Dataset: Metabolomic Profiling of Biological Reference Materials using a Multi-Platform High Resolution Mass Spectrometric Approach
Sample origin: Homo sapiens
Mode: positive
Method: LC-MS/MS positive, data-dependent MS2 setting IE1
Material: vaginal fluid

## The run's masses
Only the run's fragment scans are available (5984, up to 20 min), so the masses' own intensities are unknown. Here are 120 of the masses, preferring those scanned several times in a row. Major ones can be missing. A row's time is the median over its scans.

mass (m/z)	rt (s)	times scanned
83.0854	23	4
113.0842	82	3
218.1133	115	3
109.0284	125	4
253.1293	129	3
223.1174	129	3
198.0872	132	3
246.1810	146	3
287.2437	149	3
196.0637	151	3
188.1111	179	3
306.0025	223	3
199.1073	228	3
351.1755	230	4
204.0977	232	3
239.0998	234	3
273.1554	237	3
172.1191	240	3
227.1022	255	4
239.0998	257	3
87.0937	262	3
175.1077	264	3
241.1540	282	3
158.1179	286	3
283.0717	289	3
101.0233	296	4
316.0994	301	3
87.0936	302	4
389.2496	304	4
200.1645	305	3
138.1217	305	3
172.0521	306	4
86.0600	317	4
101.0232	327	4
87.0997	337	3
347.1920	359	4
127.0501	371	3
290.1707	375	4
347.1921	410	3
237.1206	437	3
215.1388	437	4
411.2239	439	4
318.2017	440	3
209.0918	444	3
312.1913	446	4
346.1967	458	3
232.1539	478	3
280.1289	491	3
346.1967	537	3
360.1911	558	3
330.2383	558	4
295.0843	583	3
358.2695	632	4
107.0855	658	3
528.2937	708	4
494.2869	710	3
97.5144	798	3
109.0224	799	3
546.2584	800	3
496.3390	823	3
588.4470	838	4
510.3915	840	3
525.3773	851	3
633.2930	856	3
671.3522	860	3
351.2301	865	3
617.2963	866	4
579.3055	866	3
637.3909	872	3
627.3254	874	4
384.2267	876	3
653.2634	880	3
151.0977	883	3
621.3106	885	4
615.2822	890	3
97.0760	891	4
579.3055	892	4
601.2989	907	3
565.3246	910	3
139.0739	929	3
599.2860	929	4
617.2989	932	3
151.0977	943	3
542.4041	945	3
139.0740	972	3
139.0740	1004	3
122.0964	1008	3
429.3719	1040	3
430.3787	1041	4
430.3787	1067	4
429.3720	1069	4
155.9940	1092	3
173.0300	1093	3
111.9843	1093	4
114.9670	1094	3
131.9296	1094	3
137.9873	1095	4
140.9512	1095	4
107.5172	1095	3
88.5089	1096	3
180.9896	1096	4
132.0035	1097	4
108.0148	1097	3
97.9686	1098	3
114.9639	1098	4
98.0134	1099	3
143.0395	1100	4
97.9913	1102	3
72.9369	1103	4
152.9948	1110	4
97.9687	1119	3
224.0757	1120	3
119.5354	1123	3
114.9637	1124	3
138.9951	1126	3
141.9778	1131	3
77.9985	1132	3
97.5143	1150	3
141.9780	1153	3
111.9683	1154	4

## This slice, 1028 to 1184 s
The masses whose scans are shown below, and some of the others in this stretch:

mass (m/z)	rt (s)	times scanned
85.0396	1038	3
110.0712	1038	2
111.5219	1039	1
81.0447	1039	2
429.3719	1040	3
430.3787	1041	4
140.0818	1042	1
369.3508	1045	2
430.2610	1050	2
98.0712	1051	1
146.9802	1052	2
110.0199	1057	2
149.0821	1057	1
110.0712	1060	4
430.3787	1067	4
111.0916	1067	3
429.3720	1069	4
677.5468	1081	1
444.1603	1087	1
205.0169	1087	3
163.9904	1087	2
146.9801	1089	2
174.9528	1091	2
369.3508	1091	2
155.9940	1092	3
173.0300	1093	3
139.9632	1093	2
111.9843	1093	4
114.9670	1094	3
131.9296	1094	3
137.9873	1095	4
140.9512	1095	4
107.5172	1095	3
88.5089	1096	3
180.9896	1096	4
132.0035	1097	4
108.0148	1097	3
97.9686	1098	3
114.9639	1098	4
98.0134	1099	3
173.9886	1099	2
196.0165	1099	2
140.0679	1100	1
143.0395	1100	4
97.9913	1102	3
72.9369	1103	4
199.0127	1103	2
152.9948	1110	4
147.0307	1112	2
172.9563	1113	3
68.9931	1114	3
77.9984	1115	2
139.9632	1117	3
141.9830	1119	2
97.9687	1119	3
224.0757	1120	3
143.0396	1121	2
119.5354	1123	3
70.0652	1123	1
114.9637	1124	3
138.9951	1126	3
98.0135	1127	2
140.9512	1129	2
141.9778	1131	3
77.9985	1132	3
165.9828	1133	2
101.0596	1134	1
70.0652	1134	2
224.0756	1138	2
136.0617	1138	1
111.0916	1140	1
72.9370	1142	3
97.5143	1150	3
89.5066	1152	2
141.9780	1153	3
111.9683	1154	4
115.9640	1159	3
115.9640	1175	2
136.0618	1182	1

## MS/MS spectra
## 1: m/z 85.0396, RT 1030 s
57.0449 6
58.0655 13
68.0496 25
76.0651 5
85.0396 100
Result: Losses from the precursor: CO to 57.0449. Likely formula C3H4N2O ([M+H]+, ion C3H5N2O+).

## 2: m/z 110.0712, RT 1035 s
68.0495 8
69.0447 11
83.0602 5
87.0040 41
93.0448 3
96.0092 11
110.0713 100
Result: Losses from the precursor: HCN to 83.0602. Likely formula C5H7N3 ([M+H]+, ion C5H8N3+).

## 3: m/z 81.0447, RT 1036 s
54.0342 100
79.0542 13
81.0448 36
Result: Losses from the precursor: HCN to 54.0342. Likely formula C4H4N2 ([M+H]+, ion C4H5N2+).
Chance of each structure for C4H4N2 [M+H]+:
- Pyrazine, c1cnccn1: 15%
- Pyrimidine, c1cncnc1: 15%
- Pyridazine, c1ccnnc1: 5%
- not listed: 65%

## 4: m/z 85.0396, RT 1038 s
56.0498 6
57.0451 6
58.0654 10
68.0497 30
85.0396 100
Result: Losses from the precursor: CO to 57.0451. Likely formula C3H4N2O ([M+H]+, ion C3H5N2O+).

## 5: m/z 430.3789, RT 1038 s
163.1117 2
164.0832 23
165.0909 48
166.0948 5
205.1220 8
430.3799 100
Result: No formula scored well. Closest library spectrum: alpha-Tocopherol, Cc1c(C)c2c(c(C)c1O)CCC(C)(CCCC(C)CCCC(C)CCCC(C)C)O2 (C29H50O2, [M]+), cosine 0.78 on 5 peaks; too weak to name it.

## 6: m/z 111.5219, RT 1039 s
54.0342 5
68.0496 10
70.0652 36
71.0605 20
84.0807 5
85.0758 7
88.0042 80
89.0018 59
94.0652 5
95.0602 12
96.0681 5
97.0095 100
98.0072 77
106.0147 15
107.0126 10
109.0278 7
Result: No formula scored well. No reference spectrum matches.

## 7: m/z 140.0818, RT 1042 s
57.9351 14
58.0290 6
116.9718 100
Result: Likely formula C6H9N3O ([M+H]+, ion C6H10N3O+). Some main peaks are unassigned, so the spectrum may be mixed.

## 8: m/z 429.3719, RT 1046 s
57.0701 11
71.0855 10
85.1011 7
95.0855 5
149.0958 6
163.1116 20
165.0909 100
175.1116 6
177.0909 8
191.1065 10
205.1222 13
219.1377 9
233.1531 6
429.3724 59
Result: Composition C29H49O2+; not identified further. Class: Prenol lipids.

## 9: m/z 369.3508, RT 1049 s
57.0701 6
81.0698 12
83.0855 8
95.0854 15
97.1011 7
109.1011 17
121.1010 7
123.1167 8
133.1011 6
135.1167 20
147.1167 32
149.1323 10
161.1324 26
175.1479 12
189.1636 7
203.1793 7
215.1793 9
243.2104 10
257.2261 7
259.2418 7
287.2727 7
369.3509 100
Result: Composition C27H45+; not identified further. Class: Steroids and steroid derivatives.

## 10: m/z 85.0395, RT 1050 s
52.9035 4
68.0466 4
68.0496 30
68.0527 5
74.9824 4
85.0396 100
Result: Ion formula probably C3H5N2O+.

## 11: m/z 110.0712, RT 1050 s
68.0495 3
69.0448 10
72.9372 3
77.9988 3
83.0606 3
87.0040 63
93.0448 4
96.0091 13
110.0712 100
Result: Likely formula C5H7N3 ([M+H]+, ion C5H8N3+).

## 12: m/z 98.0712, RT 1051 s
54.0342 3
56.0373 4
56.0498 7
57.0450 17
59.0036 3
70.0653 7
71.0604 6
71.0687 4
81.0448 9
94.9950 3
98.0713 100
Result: Composition C4H8N3+; not identified further.

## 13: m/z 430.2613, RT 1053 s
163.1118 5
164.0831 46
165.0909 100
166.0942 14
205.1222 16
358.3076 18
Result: Candidate ion formulas, none certain: C22H40NO5S+, score 0.63; C25H37ClN3O+, score 0.13. Under C22H40NO5S+: fragments: 205.1222 C13H17O2+, 165.0909 C10H13O2+, 163.1118 C11H15O+. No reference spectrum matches.

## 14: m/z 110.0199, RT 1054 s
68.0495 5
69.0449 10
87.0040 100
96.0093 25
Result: Reads as inorganic or metal-containing ion. This scan alone may not settle the call.

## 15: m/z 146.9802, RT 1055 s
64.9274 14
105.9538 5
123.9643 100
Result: Probably not a sample metabolite as such: magnesium adduct ion, MgC2H4N2O2Cl+.

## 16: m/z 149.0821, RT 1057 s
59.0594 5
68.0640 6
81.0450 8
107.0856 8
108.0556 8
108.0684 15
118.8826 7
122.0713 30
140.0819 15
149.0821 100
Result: Losses from the precursor: HCN to 122.0713. Assigned ions: 122.0713 C6H8N3+, 108.0556 C5H6N3+, 81.0450 C4H5N2+. Likely formula C7H8N4 ([M+H]+, ion C7H9N4+).

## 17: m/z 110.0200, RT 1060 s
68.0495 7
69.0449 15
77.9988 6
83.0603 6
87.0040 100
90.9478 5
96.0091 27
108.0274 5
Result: Reads as inorganic or metal-containing ion. This scan alone may not settle the call.

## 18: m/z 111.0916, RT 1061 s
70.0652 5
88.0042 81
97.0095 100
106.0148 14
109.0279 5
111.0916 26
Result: Ion formula probably C6H11N2+. Possibly formed in the source. Some main peaks are unassigned, so the spectrum may be mixed.

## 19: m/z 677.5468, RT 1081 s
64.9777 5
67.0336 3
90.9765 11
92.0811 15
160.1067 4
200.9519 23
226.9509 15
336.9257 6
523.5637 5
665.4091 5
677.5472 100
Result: Reads as inorganic or metal-containing ion.

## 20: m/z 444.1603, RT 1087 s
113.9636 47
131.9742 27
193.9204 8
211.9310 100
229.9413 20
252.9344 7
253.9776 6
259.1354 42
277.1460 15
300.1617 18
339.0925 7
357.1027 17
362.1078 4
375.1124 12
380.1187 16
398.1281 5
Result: Probably not a sample metabolite as such: iron adduct ion, FeC18H34N3O4S+.

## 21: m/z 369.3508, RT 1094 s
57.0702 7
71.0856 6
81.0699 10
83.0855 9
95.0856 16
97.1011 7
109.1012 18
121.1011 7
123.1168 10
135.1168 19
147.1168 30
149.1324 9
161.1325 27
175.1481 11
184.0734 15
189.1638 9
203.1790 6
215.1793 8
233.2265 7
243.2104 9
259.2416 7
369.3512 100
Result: Assigned ions: 161.1325 C12H17+, 147.1168 C11H15+, 135.1168 C10H15+. The ion is best explained as C27H45+.

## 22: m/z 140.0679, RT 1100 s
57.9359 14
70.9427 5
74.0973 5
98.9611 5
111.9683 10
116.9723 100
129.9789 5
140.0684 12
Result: Reads as inorganic or metal-containing ion.

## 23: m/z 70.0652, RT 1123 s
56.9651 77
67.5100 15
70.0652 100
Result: Composition C4H8N+; not identified further. Another ion of the same compound would help confirm this.

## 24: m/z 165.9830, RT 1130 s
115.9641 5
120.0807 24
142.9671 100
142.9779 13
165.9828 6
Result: Reads as inorganic or metal-containing ion.

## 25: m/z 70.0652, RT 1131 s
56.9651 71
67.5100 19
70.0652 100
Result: Composition C4H8N+; not identified further. Possibly formed in the source.

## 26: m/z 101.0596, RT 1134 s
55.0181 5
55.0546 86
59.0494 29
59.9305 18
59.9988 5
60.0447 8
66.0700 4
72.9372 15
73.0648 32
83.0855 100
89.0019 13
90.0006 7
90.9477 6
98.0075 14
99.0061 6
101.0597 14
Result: Losses from the precursor: CO to 73.0648, C2H2O to 59.0494, CH2O2 to 55.0546. Composition C5H9O2+; not identified further. Another ion of the same compound would help confirm this.

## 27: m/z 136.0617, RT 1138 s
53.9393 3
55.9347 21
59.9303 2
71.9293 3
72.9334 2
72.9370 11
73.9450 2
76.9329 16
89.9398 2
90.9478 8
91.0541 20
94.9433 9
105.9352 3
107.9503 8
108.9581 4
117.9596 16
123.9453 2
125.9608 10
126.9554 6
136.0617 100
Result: Ion formula probably C5H6N5+. This spectrum alone may not be enough to confirm it.

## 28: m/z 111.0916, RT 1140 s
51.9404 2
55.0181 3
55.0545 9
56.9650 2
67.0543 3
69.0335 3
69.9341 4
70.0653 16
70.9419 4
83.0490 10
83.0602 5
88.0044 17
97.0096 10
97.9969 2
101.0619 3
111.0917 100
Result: Losses from the precursor: C2H4 to 83.0602. Ion formula probably C6H11N2+.

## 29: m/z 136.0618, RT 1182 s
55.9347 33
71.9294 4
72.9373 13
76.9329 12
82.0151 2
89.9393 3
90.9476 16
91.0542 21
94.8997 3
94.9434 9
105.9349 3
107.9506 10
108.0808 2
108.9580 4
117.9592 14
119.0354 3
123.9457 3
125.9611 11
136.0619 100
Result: Reads as inorganic or metal-containing ion.

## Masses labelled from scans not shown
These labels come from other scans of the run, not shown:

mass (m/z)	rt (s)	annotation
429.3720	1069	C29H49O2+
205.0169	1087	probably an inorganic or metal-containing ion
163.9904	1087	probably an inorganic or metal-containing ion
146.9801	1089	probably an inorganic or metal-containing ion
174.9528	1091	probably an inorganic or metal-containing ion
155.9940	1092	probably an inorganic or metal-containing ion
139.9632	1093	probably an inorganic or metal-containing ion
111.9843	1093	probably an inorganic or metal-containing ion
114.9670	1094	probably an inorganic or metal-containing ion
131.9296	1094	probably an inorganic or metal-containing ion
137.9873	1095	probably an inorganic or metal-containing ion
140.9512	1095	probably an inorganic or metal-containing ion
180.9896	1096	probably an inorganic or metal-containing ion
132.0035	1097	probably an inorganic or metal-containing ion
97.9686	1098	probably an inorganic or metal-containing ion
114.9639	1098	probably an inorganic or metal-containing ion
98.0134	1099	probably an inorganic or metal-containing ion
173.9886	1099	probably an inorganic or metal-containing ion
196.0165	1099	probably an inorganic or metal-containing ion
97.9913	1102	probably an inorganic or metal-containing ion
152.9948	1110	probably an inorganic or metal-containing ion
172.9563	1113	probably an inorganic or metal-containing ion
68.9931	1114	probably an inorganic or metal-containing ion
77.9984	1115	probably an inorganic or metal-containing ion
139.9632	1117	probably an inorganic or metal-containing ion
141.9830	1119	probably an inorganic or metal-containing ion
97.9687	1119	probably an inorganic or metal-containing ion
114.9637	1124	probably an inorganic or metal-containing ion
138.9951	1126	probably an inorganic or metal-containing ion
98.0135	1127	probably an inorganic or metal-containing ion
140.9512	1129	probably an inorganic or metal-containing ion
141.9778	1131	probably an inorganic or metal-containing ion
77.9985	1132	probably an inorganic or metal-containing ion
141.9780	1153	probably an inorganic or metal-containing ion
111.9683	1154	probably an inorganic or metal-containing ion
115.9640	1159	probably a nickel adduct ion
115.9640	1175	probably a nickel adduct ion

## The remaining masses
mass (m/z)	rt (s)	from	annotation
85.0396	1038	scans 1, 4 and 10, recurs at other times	probably C3H4N2O [M+H]+ (perhaps background, or a peak's tail)
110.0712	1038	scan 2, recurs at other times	probably C5H7N3 [M+H]+ (perhaps background, or a peak's tail)
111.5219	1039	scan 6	unlabelled
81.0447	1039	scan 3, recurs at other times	probably C4H4N2 [M+H]+ (perhaps background, or a peak's tail)
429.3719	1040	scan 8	C29H49O2+
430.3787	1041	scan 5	unlabelled
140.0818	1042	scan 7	probably C6H9N3O [M+H]+ (the spectrum may be mixed)
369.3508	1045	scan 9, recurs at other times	C27H45+ (perhaps background, or a peak's tail)
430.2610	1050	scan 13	unlabelled
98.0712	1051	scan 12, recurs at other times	C4H8N3+ (perhaps background, or a peak's tail)
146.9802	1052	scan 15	probably a magnesium adduct ion
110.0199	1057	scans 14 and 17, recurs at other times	probably an inorganic or metal-containing ion (perhaps background, or a peak's tail)
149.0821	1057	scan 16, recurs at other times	probably C7H8N4 [M+H]+ (perhaps background, or a peak's tail)
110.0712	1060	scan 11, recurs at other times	probably C5H7N3 [M+H]+ (perhaps background, or a peak's tail)
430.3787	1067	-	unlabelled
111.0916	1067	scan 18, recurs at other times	tentatively C6H11N2+ (the spectrum may be mixed) (perhaps background, or a peak's tail)
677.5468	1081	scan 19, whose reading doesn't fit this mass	unlabelled
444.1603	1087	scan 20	probably an iron adduct ion
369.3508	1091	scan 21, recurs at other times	C27H45+ (perhaps background, or a peak's tail)
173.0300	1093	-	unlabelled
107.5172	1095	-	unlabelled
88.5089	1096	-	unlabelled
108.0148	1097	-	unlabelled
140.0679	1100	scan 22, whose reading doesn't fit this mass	unlabelled
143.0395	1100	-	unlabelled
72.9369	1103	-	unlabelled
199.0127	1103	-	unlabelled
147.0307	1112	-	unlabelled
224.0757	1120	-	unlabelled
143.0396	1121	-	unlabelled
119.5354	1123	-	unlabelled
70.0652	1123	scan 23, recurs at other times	probably C4H8N+ (perhaps background, or a peak's tail)
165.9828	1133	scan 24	probably an inorganic or metal-containing ion
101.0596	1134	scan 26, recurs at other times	probably C5H9O2+ (perhaps background, or a peak's tail)
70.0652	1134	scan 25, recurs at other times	probably C4H8N+ (perhaps background, or a peak's tail)
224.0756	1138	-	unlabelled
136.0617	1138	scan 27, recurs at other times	tentatively C5H6N5+ (perhaps background, or a peak's tail)
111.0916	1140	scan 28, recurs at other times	tentatively C6H11N2+ (perhaps background, or a peak's tail)
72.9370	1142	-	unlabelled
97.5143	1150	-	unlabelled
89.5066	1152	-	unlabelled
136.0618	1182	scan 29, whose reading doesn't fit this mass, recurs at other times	unlabelled (perhaps background, or a peak's tail)